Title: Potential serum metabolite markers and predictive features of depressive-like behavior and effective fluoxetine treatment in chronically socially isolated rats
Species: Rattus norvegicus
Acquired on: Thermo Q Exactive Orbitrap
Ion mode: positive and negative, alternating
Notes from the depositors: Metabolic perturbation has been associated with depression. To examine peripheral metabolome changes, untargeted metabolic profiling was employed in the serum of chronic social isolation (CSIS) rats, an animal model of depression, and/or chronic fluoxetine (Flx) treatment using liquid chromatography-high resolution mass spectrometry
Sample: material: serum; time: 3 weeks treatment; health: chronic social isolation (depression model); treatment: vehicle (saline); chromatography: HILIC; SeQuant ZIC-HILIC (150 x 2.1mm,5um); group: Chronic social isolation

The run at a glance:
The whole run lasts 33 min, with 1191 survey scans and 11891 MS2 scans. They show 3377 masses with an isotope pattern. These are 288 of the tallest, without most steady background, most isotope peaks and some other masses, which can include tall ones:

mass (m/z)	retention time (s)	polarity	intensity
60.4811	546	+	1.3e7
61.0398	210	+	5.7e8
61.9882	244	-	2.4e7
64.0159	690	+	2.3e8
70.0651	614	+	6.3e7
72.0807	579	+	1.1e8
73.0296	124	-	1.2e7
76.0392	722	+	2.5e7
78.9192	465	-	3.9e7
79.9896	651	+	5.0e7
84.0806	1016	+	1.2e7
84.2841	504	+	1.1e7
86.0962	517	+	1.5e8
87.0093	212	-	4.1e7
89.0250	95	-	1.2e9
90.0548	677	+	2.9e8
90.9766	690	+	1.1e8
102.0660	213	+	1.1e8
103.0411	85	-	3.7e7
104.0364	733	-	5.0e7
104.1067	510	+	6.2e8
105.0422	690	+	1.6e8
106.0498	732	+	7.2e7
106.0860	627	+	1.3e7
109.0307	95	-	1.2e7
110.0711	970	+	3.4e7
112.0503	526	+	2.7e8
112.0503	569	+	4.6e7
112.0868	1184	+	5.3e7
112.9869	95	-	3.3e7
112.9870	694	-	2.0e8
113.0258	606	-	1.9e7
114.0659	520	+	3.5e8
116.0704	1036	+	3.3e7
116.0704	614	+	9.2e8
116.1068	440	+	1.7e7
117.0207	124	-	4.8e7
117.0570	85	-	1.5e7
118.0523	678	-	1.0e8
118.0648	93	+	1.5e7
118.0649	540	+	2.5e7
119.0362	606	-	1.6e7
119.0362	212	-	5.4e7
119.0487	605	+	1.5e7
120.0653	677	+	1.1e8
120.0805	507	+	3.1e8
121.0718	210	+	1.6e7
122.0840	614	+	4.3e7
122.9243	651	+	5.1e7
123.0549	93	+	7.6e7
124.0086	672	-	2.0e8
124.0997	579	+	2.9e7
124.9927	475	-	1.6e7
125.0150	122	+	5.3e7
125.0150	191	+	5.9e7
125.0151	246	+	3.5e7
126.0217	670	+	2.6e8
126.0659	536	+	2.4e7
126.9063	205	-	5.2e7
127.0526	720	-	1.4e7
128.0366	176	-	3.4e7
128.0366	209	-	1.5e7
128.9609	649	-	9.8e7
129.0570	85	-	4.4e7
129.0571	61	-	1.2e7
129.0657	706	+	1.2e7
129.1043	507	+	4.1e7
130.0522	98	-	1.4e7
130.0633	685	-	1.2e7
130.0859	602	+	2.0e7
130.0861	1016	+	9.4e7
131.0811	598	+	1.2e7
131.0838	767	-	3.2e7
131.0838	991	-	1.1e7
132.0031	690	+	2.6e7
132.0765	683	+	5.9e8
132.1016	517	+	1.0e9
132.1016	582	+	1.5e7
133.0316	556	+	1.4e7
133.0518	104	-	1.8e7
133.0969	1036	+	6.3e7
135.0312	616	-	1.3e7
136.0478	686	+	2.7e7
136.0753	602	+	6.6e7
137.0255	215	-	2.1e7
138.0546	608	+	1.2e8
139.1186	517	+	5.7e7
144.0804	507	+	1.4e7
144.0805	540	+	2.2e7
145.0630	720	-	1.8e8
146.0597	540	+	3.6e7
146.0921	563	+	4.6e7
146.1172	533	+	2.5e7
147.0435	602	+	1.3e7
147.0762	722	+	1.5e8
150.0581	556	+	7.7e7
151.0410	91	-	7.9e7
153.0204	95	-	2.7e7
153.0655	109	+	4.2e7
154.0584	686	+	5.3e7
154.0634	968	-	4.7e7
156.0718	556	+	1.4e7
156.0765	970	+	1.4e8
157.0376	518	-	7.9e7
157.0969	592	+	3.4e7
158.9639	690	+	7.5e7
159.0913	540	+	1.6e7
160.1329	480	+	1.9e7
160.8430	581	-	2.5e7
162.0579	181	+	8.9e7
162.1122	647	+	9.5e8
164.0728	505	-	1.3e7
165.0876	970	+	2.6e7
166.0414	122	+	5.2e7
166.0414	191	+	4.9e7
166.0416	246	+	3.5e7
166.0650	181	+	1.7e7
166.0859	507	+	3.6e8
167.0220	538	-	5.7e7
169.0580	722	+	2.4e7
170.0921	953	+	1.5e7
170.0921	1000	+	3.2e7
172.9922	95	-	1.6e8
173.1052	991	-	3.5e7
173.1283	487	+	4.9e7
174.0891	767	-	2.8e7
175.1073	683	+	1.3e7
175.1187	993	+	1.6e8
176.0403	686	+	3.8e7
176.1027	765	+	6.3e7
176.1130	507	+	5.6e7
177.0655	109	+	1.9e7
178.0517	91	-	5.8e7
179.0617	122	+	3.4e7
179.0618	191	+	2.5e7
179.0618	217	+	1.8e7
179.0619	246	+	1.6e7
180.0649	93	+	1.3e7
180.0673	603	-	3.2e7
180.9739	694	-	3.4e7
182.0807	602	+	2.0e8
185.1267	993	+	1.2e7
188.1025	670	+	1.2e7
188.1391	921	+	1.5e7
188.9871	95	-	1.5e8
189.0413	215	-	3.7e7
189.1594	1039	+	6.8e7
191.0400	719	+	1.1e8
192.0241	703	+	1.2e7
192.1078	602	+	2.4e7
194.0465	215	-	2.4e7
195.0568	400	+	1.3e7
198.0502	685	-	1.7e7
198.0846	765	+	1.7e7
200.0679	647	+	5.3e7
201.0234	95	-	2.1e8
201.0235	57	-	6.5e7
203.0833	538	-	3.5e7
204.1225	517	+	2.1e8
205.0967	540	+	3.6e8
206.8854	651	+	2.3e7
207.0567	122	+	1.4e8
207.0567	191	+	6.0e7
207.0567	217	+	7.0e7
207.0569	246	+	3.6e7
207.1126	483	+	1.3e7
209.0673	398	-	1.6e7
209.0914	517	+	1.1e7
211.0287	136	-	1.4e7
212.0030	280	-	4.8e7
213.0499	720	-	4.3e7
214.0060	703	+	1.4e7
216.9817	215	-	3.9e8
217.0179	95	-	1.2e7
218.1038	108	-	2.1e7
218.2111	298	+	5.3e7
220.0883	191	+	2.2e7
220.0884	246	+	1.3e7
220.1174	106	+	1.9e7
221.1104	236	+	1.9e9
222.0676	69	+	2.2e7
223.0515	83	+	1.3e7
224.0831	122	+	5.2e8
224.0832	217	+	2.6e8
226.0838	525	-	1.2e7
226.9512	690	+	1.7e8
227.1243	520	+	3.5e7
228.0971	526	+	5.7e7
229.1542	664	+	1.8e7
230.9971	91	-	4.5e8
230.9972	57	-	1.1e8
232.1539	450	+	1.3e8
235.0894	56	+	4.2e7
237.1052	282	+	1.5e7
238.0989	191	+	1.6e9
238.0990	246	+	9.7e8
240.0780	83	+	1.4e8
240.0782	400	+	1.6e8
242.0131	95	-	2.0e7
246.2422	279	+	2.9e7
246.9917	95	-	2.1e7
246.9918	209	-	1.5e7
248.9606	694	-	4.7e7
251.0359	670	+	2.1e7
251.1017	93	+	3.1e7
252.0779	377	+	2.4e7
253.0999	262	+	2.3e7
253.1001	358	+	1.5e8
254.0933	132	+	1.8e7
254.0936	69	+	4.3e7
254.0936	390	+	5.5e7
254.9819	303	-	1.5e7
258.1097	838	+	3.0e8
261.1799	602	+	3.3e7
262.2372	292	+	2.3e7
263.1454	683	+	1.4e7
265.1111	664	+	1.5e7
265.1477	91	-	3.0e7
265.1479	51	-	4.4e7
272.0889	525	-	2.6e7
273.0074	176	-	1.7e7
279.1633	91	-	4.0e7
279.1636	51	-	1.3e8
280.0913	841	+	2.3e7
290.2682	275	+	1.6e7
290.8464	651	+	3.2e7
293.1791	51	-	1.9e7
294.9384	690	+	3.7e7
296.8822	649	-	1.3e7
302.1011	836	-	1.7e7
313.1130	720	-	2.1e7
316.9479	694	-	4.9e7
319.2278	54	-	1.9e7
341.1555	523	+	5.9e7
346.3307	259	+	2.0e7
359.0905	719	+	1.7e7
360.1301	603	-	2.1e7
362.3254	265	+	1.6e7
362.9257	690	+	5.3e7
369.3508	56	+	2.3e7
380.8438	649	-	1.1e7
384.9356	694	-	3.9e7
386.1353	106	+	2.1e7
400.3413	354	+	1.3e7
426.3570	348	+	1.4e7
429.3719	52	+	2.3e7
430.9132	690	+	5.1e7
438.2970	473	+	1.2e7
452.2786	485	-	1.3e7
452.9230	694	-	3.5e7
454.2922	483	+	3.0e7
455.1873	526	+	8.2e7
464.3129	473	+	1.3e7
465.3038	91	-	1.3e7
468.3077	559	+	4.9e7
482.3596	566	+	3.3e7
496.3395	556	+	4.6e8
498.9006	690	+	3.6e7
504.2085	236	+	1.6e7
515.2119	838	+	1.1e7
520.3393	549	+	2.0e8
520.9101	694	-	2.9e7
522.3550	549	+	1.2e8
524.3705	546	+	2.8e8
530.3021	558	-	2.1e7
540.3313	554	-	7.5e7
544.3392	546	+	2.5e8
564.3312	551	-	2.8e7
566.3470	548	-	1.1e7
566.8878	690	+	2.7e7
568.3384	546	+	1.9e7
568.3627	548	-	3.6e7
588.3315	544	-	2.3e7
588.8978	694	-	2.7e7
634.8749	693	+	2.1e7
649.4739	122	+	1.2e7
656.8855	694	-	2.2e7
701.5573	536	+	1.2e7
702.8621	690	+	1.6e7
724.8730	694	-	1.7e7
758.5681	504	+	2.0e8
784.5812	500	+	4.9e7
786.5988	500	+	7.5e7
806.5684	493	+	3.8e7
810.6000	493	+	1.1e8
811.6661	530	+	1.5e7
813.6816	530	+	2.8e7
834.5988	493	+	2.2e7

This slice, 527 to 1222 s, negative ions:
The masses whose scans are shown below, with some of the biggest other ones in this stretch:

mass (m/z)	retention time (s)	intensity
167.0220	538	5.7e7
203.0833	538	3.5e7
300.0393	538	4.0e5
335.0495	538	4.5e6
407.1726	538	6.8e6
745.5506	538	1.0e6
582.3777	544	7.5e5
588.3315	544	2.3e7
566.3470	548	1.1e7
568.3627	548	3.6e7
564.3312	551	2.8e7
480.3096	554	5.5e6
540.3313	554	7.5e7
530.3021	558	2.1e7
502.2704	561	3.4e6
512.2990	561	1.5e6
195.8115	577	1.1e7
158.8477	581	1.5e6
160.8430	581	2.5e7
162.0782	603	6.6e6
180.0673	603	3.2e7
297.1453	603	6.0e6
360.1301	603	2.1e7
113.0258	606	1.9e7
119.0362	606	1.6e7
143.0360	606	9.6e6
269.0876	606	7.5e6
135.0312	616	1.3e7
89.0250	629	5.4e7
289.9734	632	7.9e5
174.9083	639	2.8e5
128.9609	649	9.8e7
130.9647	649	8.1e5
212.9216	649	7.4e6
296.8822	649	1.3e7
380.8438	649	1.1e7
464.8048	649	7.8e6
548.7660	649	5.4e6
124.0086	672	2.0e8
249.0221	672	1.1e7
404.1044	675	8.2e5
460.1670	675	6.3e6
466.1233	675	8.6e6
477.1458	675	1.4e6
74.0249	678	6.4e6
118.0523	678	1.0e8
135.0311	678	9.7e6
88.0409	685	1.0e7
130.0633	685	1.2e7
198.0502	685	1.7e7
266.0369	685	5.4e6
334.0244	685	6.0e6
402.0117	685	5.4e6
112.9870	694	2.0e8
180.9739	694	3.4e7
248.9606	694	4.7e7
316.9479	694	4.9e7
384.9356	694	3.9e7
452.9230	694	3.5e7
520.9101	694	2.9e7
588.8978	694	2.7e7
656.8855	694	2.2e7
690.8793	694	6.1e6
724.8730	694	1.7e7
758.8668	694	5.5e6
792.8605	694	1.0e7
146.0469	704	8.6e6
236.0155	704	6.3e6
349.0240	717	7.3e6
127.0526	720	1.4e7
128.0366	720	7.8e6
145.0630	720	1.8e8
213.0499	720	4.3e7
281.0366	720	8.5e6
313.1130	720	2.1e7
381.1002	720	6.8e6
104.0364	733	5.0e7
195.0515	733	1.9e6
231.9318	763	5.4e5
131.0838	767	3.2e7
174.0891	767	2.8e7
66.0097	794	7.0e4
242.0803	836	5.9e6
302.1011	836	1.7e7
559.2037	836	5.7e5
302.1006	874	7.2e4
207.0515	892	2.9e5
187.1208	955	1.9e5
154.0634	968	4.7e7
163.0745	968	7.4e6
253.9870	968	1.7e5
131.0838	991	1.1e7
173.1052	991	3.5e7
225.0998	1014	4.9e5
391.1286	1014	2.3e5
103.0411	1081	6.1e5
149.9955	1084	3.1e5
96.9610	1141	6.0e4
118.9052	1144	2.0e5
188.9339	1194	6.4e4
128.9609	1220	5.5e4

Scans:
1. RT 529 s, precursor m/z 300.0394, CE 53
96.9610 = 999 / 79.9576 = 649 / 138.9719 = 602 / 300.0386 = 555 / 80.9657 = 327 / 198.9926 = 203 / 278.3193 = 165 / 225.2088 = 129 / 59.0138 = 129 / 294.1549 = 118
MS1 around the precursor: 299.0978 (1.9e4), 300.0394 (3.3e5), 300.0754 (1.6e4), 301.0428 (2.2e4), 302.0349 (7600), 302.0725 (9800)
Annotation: Precursor loses C8H13NO5 to 96.9610.

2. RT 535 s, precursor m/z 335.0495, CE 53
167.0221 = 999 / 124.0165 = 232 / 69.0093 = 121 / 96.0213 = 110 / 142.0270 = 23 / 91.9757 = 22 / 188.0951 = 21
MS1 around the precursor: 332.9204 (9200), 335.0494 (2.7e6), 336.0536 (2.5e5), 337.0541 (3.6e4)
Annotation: Composition C10H7N8O6-; not identified further. Estimated probability 0.95.
Peak assignments: 69.0093 C2HN2O-; 96.0213 C3H2N3O-; 124.0165 C4H2N3O2-; 167.0221 C5H3N4O3-

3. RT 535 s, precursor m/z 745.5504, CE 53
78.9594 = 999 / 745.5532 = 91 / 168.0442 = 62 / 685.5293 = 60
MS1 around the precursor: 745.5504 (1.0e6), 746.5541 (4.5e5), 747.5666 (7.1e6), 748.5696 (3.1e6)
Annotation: Ion C40H78N2O8P-, likely [M+HCOO]- of C39H77N2O6P; structure open. Estimated probability 0.99. Likely class: Sphingolipids.
Peak assignments: 78.9594 O3P-; 168.0442 C4H11NO4P-; 685.5293 C38H74N2O6P- loss of C2H4O2; 745.5532 C40H78N2O8P- (precursor)

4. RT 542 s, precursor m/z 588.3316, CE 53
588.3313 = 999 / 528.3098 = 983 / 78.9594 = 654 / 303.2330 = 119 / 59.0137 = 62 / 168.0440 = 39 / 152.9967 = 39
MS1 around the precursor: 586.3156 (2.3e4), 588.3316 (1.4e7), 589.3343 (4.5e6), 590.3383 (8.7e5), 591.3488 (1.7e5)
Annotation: Lipid: LPC 20:4 (C28H50NO7P, [M+HCOO]-).
Peak assignments: 59.0137 C2H3O2-; 78.9594 O3P-; 303.2330 C20H31O2-; 528.3098 C27H47NO7P- loss of C2H4O2; 588.3313 C29H51NO9P- (precursor)

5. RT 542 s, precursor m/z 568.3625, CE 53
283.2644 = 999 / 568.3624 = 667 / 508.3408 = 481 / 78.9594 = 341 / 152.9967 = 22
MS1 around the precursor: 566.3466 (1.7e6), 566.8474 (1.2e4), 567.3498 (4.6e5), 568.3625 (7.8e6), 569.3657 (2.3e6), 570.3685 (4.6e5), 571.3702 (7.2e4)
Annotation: lysophosphatidylcholine; LPC 18:0; C26H54NO7P; [M+HCOO]-.
Peak assignments: 78.9594 O3P-; 283.2644 C18H35O2-; 508.3408 C25H51NO7P- loss of C2H4O2; 568.3624 C27H55NO9P- (precursor)

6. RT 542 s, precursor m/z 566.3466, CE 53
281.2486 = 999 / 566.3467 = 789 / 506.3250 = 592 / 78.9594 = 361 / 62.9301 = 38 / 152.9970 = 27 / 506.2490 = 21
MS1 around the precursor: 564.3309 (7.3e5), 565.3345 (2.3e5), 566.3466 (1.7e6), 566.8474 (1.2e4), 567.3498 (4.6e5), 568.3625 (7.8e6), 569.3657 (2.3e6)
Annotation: LPC 18:1, C26H52NO7P, [M+HCOO]-; lysophosphatidylcholine by its class-specific fragments.
Peak assignments: 78.9594 O3P-; 281.2486 C18H33O2-; 566.3467 C27H53NO9P- (precursor)

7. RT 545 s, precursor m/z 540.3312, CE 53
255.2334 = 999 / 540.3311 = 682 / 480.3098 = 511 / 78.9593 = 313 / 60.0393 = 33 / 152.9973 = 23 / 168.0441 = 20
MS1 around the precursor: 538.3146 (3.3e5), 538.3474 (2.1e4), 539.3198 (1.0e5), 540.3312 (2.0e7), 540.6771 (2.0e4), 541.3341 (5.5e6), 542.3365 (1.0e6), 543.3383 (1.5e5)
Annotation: Level 3: LPC 16:0 | C24H50NO7P | [M+HCOO]-.
Peak assignments: 78.9593 O3P-; 255.2334 C16H31O2-; 480.3098 C23H47NO7P- loss of C2H4O2; 540.3311 C25H51NO9P- (precursor)

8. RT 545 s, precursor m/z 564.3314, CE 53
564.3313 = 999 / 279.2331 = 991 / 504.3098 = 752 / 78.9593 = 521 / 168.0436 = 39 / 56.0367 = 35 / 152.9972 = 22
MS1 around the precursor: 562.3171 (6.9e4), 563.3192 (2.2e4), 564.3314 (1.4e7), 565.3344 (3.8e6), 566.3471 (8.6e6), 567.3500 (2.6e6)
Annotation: [M+HCOO]- of LPC 18:2, C26H50NO7P (rule-based lipid annotation). The chain is known only by its carbons and double bonds.
Peak assignments: 78.9593 O3P-; 279.2331 C18H31O2-; 504.3098 C25H47NO7P- loss of C2H4O2; 564.3313 C27H51NO9P- (precursor)

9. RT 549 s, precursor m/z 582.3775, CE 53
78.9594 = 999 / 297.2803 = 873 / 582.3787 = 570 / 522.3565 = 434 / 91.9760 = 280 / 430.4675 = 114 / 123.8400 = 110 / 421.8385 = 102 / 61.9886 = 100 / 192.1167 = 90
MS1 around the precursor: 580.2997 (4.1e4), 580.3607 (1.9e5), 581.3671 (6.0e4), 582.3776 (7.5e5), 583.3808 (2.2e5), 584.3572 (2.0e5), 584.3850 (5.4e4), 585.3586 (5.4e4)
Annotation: Lipid: LPC 19:0 (C27H56NO7P, [M+HCOO]-). Branching and the place of the chain on the backbone are not determined.
Peak assignments: 78.9594 O3P-; 297.2803 C19H37O2-; 522.3565 C26H53NO7P- loss of C2H4O2; 582.3787 C28H57NO9P- (precursor)

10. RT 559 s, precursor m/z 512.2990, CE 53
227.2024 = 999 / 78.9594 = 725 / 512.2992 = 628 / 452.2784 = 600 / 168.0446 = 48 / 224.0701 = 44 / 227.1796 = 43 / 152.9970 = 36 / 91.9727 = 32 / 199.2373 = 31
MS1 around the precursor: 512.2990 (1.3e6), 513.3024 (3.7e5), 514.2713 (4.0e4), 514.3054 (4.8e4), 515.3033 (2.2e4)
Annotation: Level 3: LPC 14:0 | C22H46NO7P | [M+HCOO]-.
Peak assignments: 78.9594 O3P-; 168.0446 C4H11NO4P-; 224.0701 C7H15NO5P-; 227.2024 C14H27O2-; 452.2784 C21H43NO7P- loss of C2H4O2; 512.2992 C23H47NO9P- (precursor)

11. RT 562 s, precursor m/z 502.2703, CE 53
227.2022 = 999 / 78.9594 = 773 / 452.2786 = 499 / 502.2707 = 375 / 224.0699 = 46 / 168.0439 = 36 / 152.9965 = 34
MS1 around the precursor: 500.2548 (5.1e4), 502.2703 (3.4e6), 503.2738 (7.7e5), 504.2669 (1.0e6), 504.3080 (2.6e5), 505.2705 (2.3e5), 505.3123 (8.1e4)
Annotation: Comes out with scan 10, and the two masses fit one molecule, C22H46NO7P, as [M+HCOO]- there and [M+Cl]- here. [M+Cl]- of LPC 14:0, C22H46NO7P. Estimated probability 0.93.
Peak assignments: 227.2022 C14H27O2-; 502.2707 C22H46ClNO7P- (precursor)

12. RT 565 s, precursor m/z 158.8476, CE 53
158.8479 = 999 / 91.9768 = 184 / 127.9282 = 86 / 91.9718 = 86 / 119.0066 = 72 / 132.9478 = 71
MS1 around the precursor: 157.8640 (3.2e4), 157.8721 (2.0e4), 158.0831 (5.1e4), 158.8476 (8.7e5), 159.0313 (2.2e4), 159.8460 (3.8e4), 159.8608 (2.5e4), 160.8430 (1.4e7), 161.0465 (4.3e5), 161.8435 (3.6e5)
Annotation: Reads as inorganic or metal-containing ion. Estimated probability 0.65.

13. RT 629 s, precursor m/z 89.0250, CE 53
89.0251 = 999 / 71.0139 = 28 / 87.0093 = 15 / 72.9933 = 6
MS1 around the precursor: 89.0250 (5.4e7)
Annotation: Ion C3H5O3-, likely [M-H]- of C3H6O3; structure open. Estimated probability 0.84.
Structure candidates for C3H6O3 [M-H]-, most likely first: Lactic acid, CC(O)C(=O)O: 17%; 1,1-dihydroxypropan-2-one, CC(=O)C(O)O: 8%; Dihydroxyacetone, O=C(CO)CO: 6%; prop-2-ene-1,1,2-triol, C=C(O)C(O)O: 5%; 3,3-dihydroxypropanal, O=CCC(O)O: 4%; none of these: 60%
Peak assignments: 71.0139 C3H3O2- loss of H2O; 72.9933 C2HO3- loss of CH4; 89.0251 C3H5O3- (precursor)

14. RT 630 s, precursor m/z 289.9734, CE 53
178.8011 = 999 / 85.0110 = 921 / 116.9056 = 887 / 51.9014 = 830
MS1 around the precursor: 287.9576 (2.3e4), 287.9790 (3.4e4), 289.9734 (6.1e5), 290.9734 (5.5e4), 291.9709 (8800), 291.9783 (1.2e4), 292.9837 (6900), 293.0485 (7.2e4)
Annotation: Reads as inorganic or metal-containing ion. Estimated probability 0.65.

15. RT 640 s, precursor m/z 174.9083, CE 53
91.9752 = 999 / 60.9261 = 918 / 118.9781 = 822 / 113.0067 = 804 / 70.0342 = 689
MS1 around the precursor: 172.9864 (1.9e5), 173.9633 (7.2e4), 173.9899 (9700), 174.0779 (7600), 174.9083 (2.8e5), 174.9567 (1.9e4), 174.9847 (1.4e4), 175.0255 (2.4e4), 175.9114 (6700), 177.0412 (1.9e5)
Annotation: Reads as inorganic or metal-containing ion. Estimated probability 0.65.

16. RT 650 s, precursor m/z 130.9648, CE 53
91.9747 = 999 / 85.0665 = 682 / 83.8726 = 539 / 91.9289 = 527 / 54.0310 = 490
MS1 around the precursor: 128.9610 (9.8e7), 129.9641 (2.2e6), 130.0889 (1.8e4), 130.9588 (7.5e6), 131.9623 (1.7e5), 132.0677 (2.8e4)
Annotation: Reads as inorganic or metal-containing ion. Estimated probability 0.65. The spectrum may be mixed.

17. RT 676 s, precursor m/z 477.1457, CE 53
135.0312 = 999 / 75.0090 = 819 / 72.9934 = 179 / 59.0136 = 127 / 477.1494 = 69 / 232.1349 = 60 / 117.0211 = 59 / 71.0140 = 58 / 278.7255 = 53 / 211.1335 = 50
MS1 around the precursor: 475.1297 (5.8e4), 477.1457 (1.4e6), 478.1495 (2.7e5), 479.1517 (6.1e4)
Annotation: Ranked ion formulas (unconfirmed): C17H25N4O12-, score 0.22.

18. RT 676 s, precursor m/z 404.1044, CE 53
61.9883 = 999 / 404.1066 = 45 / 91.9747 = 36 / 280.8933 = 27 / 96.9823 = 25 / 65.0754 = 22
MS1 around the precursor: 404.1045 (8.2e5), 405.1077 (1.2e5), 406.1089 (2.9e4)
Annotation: Ranked ion formulas (unconfirmed): C12H22NO14-, score 0.24.

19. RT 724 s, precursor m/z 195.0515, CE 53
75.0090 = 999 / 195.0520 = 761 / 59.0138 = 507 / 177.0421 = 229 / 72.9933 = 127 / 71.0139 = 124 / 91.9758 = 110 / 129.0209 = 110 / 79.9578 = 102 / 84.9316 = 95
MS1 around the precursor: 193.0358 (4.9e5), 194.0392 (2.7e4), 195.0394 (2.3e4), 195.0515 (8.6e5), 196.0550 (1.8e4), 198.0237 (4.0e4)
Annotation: Composition C6H11O7-; not identified further. Estimated probability 0.92.
Peak assignments: 59.0138 C2H3O2-; 71.0139 C3H3O2-; 72.9933 C2HO3-; 75.0090 C2H3O3-; 195.0520 C6H11O7- (precursor)

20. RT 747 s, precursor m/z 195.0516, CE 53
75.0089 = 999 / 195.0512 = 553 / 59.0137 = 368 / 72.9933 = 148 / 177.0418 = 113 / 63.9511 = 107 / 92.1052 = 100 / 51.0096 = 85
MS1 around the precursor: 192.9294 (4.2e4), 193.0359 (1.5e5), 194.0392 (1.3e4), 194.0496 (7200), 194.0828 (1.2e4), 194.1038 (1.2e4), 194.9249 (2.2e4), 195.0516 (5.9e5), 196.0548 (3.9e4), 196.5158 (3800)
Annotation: Composition C6H11O7-; not identified further. Estimated probability 0.92.
Peak assignments: 59.0137 C2H3O2-; 72.9933 C2HO3-; 75.0089 C2H3O3-; 177.0418 C6H9O6- loss of H2O; 195.0512 C6H11O7- (precursor)

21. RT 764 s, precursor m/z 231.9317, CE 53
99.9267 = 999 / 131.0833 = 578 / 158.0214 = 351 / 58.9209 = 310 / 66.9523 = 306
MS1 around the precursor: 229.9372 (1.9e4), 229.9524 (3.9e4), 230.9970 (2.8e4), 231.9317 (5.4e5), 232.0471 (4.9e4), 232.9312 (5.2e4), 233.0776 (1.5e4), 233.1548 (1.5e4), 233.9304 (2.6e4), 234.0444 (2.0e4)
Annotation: Reads as inorganic or metal-containing ion. Estimated probability 0.65.

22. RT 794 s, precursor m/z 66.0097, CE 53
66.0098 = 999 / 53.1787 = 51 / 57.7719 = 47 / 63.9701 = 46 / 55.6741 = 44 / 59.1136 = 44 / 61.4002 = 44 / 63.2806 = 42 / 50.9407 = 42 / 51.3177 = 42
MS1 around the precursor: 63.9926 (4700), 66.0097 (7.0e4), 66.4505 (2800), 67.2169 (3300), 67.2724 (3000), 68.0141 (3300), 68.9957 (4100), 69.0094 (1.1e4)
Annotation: Reads as inorganic or metal-containing ion. Estimated probability 0.65.

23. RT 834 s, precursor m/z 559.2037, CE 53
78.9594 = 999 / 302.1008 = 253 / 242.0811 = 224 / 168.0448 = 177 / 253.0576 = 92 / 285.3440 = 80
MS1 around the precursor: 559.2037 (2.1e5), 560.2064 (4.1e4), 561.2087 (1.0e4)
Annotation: Unknown.

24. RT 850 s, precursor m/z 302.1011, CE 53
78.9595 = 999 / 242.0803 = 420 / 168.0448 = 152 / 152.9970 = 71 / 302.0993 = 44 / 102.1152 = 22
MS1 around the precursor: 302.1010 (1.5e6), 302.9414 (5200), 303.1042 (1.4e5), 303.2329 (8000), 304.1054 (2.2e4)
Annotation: Composition C9H21NO8P-; not identified further. Estimated probability 1.00. Likely class: Organic phosphoric acids and derivatives.
Peak assignments: 78.9595 O3P-; 152.9970 C3H6O5P-; 242.0803 C7H17NO6P- loss of C2H4O2; 302.0993 C9H21NO8P- (precursor)

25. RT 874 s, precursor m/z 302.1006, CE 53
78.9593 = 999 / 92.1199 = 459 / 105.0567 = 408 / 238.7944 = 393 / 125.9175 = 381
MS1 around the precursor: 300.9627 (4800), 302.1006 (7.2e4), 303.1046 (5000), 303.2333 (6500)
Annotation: Composition C9H21NO8P-; not identified further. Estimated probability 0.92.
Peak assignments: 78.9593 O3P-; 105.0567 C4H9O3-

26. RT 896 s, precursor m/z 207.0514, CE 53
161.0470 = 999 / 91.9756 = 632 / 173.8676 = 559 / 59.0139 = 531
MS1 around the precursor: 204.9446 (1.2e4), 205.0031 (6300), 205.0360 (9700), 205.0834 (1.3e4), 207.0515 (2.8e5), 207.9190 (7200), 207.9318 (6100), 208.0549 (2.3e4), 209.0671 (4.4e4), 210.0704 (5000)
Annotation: Best ion formula, uncertain: C8H15O2S2-. Estimated probability 0.51.
Peak assignments: 59.0139 C2H3O2-; 161.0470 C7H13S2- loss of CH2O2

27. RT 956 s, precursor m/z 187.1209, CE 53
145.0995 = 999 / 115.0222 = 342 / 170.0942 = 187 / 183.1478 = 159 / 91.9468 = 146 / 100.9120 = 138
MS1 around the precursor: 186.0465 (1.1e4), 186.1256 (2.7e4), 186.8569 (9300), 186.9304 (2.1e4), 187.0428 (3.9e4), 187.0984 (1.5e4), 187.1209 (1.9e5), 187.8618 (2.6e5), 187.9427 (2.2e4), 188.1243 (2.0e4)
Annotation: Precursor loses NH3 to 170.0942.

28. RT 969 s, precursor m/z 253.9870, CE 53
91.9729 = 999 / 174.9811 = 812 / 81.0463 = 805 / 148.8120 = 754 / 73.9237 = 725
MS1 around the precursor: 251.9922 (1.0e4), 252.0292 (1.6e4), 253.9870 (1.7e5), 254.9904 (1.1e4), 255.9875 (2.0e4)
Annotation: Reads as inorganic or metal-containing ion. Estimated probability 0.65.

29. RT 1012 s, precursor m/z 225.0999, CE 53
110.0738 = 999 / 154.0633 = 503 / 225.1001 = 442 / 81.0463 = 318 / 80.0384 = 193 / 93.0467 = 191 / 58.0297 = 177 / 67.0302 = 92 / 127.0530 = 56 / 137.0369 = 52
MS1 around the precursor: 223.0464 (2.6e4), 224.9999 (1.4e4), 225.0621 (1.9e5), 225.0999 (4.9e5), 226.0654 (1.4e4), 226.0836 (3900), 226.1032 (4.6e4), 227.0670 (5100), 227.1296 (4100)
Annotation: Neutral formula C9H14N4O3 ([M-H]-); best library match Carnosine, SMILES C(=O)(O)C(Cc1cnc[nH]1)NC(=O)CCN. Compound class: Organic acids and derivatives / Peptidomimetics.
Peak assignments: 58.0297 C2H4NO-; 80.0384 C4H4N2-•; 81.0463 C4H5N2-; 93.0467 C5H5N2-; 137.0369 C6H5N2O2- loss of C3H8N2O; 154.0633 C6H8N3O2- loss of C3H5NO; 225.1001 C9H13N4O3- (precursor)

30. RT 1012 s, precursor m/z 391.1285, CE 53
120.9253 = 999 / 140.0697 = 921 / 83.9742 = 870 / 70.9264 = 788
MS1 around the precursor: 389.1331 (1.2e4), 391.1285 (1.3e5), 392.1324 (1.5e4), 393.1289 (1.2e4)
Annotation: Best ion formula, uncertain: C13H29O9P2-. Some main peaks are unassigned, so the spectrum may be mixed.

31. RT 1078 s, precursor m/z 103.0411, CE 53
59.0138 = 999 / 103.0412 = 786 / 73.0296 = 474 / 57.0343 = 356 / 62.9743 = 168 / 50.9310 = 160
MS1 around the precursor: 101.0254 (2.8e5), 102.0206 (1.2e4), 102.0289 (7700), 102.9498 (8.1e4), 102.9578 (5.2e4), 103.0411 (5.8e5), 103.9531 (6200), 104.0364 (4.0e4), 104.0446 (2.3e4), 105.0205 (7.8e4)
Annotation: Not annotated.

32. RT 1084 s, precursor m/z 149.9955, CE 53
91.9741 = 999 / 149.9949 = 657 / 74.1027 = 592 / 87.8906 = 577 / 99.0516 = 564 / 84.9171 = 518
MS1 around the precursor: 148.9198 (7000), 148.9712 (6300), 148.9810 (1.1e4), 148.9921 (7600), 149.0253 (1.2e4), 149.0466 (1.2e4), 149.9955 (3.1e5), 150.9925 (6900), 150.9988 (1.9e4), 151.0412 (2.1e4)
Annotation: Reads as inorganic or metal-containing ion. Estimated probability 0.65.

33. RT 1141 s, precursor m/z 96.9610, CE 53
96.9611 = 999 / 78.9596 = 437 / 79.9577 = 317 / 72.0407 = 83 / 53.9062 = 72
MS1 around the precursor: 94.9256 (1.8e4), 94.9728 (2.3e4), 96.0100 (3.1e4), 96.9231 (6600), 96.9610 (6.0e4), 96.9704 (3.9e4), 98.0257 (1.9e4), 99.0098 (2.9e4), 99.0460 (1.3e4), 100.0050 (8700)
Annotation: Reads as inorganic or metal-containing ion. Estimated probability 0.65.

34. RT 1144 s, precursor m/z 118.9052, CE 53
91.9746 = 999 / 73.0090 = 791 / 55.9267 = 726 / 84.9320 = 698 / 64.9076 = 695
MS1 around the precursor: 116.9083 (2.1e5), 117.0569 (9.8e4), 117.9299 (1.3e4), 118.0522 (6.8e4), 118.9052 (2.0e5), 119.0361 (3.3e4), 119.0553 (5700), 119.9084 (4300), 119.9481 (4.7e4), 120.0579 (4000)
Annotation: Reads as inorganic or metal-containing ion. Estimated probability 0.65.

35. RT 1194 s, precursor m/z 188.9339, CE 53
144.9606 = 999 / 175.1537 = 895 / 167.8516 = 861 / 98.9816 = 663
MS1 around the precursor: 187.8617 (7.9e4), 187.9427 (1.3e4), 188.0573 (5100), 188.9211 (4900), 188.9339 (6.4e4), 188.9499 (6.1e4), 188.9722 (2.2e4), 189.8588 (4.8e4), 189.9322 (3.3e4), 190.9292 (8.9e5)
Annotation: Reads as inorganic or metal-containing ion. Estimated probability 0.65. The spectrum may be mixed.

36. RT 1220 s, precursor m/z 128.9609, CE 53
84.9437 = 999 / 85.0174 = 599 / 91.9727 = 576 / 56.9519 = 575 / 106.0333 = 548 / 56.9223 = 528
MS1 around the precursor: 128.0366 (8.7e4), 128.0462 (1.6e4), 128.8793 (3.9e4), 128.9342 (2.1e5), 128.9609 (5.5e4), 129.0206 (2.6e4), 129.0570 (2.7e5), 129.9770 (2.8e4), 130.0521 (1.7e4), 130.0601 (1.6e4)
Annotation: Reads as inorganic or metal-containing ion. Estimated probability 0.65. The spectrum may be mixed.

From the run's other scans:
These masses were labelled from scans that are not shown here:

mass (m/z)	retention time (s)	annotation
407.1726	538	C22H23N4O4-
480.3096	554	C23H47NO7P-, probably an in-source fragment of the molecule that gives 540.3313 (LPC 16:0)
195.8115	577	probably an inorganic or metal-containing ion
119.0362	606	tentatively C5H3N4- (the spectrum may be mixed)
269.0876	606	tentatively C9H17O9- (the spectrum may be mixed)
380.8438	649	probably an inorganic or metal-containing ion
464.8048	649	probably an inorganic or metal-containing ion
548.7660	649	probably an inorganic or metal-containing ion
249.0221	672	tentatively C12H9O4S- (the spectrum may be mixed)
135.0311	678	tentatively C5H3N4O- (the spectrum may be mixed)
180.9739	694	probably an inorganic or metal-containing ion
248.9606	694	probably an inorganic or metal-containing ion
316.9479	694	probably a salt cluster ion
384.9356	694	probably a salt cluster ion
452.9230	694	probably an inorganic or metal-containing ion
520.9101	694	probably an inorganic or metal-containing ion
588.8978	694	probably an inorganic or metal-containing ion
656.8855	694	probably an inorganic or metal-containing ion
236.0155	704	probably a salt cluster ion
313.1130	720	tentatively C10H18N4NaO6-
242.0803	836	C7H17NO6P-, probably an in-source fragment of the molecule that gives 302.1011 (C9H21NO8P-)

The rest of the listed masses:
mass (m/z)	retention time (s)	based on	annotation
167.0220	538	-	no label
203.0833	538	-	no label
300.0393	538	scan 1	no label
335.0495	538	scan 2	C10H7N8O6-
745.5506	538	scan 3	probably C39H77N2O6P [M+HCOO]-
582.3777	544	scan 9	LPC 19:0, C27H56NO7P [M+HCOO]-
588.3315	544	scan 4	LPC 20:4, C28H50NO7P [M+HCOO]-
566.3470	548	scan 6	LPC 18:1, C26H52NO7P [M+HCOO]-
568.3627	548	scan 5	LPC 18:0, C26H54NO7P [M+HCOO]-
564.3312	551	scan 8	LPC 18:2, C26H50NO7P [M+HCOO]-
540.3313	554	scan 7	LPC 16:0, C24H50NO7P [M+HCOO]-
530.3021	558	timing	probably [M+Cl]- of the molecule that gives 540.3313 (LPC 16:0)
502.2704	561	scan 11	LPC 14:0, C22H46NO7P [M+Cl]-
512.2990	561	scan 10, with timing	probably [M+HCOO]- of the molecule that gives 502.2704 (LPC 14:0)
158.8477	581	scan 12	probably an inorganic or metal-containing ion
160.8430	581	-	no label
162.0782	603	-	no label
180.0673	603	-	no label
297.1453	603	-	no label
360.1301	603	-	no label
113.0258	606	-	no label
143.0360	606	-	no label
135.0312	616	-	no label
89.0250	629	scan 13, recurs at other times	probably C3H6O3 [M-H]- (perhaps background, or a peak's tail)
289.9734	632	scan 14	probably an inorganic or metal-containing ion
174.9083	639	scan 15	probably an inorganic or metal-containing ion
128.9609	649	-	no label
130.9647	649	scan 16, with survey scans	probably an isotope peak of 128.9609
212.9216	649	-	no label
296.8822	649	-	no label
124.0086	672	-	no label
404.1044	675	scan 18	no label
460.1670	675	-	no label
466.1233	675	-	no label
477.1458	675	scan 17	no label
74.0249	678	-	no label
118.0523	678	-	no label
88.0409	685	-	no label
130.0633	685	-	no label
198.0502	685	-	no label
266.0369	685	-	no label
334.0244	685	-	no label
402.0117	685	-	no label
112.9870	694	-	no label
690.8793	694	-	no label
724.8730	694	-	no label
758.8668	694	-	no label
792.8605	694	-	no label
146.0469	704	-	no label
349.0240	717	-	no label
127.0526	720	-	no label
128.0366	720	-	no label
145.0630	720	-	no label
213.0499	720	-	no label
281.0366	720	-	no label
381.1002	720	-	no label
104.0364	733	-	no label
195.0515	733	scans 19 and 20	C6H11O7-
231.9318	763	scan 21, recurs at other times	probably an inorganic or metal-containing ion (perhaps background, or a peak's tail)
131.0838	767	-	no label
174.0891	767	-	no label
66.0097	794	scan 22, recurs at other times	probably an inorganic or metal-containing ion (perhaps background, or a peak's tail)
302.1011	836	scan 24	C9H21NO8P-
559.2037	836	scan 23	no label
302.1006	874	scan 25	C9H21NO8P-
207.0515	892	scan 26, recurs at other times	tentatively C8H15O2S2- (perhaps background, or a peak's tail)
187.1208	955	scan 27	no label
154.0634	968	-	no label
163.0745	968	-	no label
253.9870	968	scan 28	probably an inorganic or metal-containing ion
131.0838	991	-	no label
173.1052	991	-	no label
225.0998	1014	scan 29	putatively Carnosine, C9H14N4O3 [M-H]-
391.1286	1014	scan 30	tentatively C13H29O9P2- (the spectrum may be mixed)
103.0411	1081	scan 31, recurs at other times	no label (perhaps background, or a peak's tail)
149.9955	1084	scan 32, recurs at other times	probably an inorganic or metal-containing ion (perhaps background, or a peak's tail)
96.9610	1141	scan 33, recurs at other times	probably an inorganic or metal-containing ion (perhaps background, or a peak's tail)
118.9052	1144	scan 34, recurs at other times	probably an inorganic or metal-containing ion (perhaps background, or a peak's tail)
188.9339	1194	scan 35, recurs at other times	probably an inorganic or metal-containing ion (perhaps background, or a peak's tail)
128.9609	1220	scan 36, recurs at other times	probably an inorganic or metal-containing ion (perhaps background, or a peak's tail)

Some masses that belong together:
- At 554 s, 3 masses probably come from one molecule, LPC 16:0 (C24H50NO7P): 540.3313 [M+HCOO]-, 530.3021 [M+Cl]- and 480.3096 fragment.
- At 561 s, 2 masses probably come from one molecule, LPC 14:0 (C22H46NO7P): 502.2704 [M+Cl]- and 512.2990 [M+HCOO]-.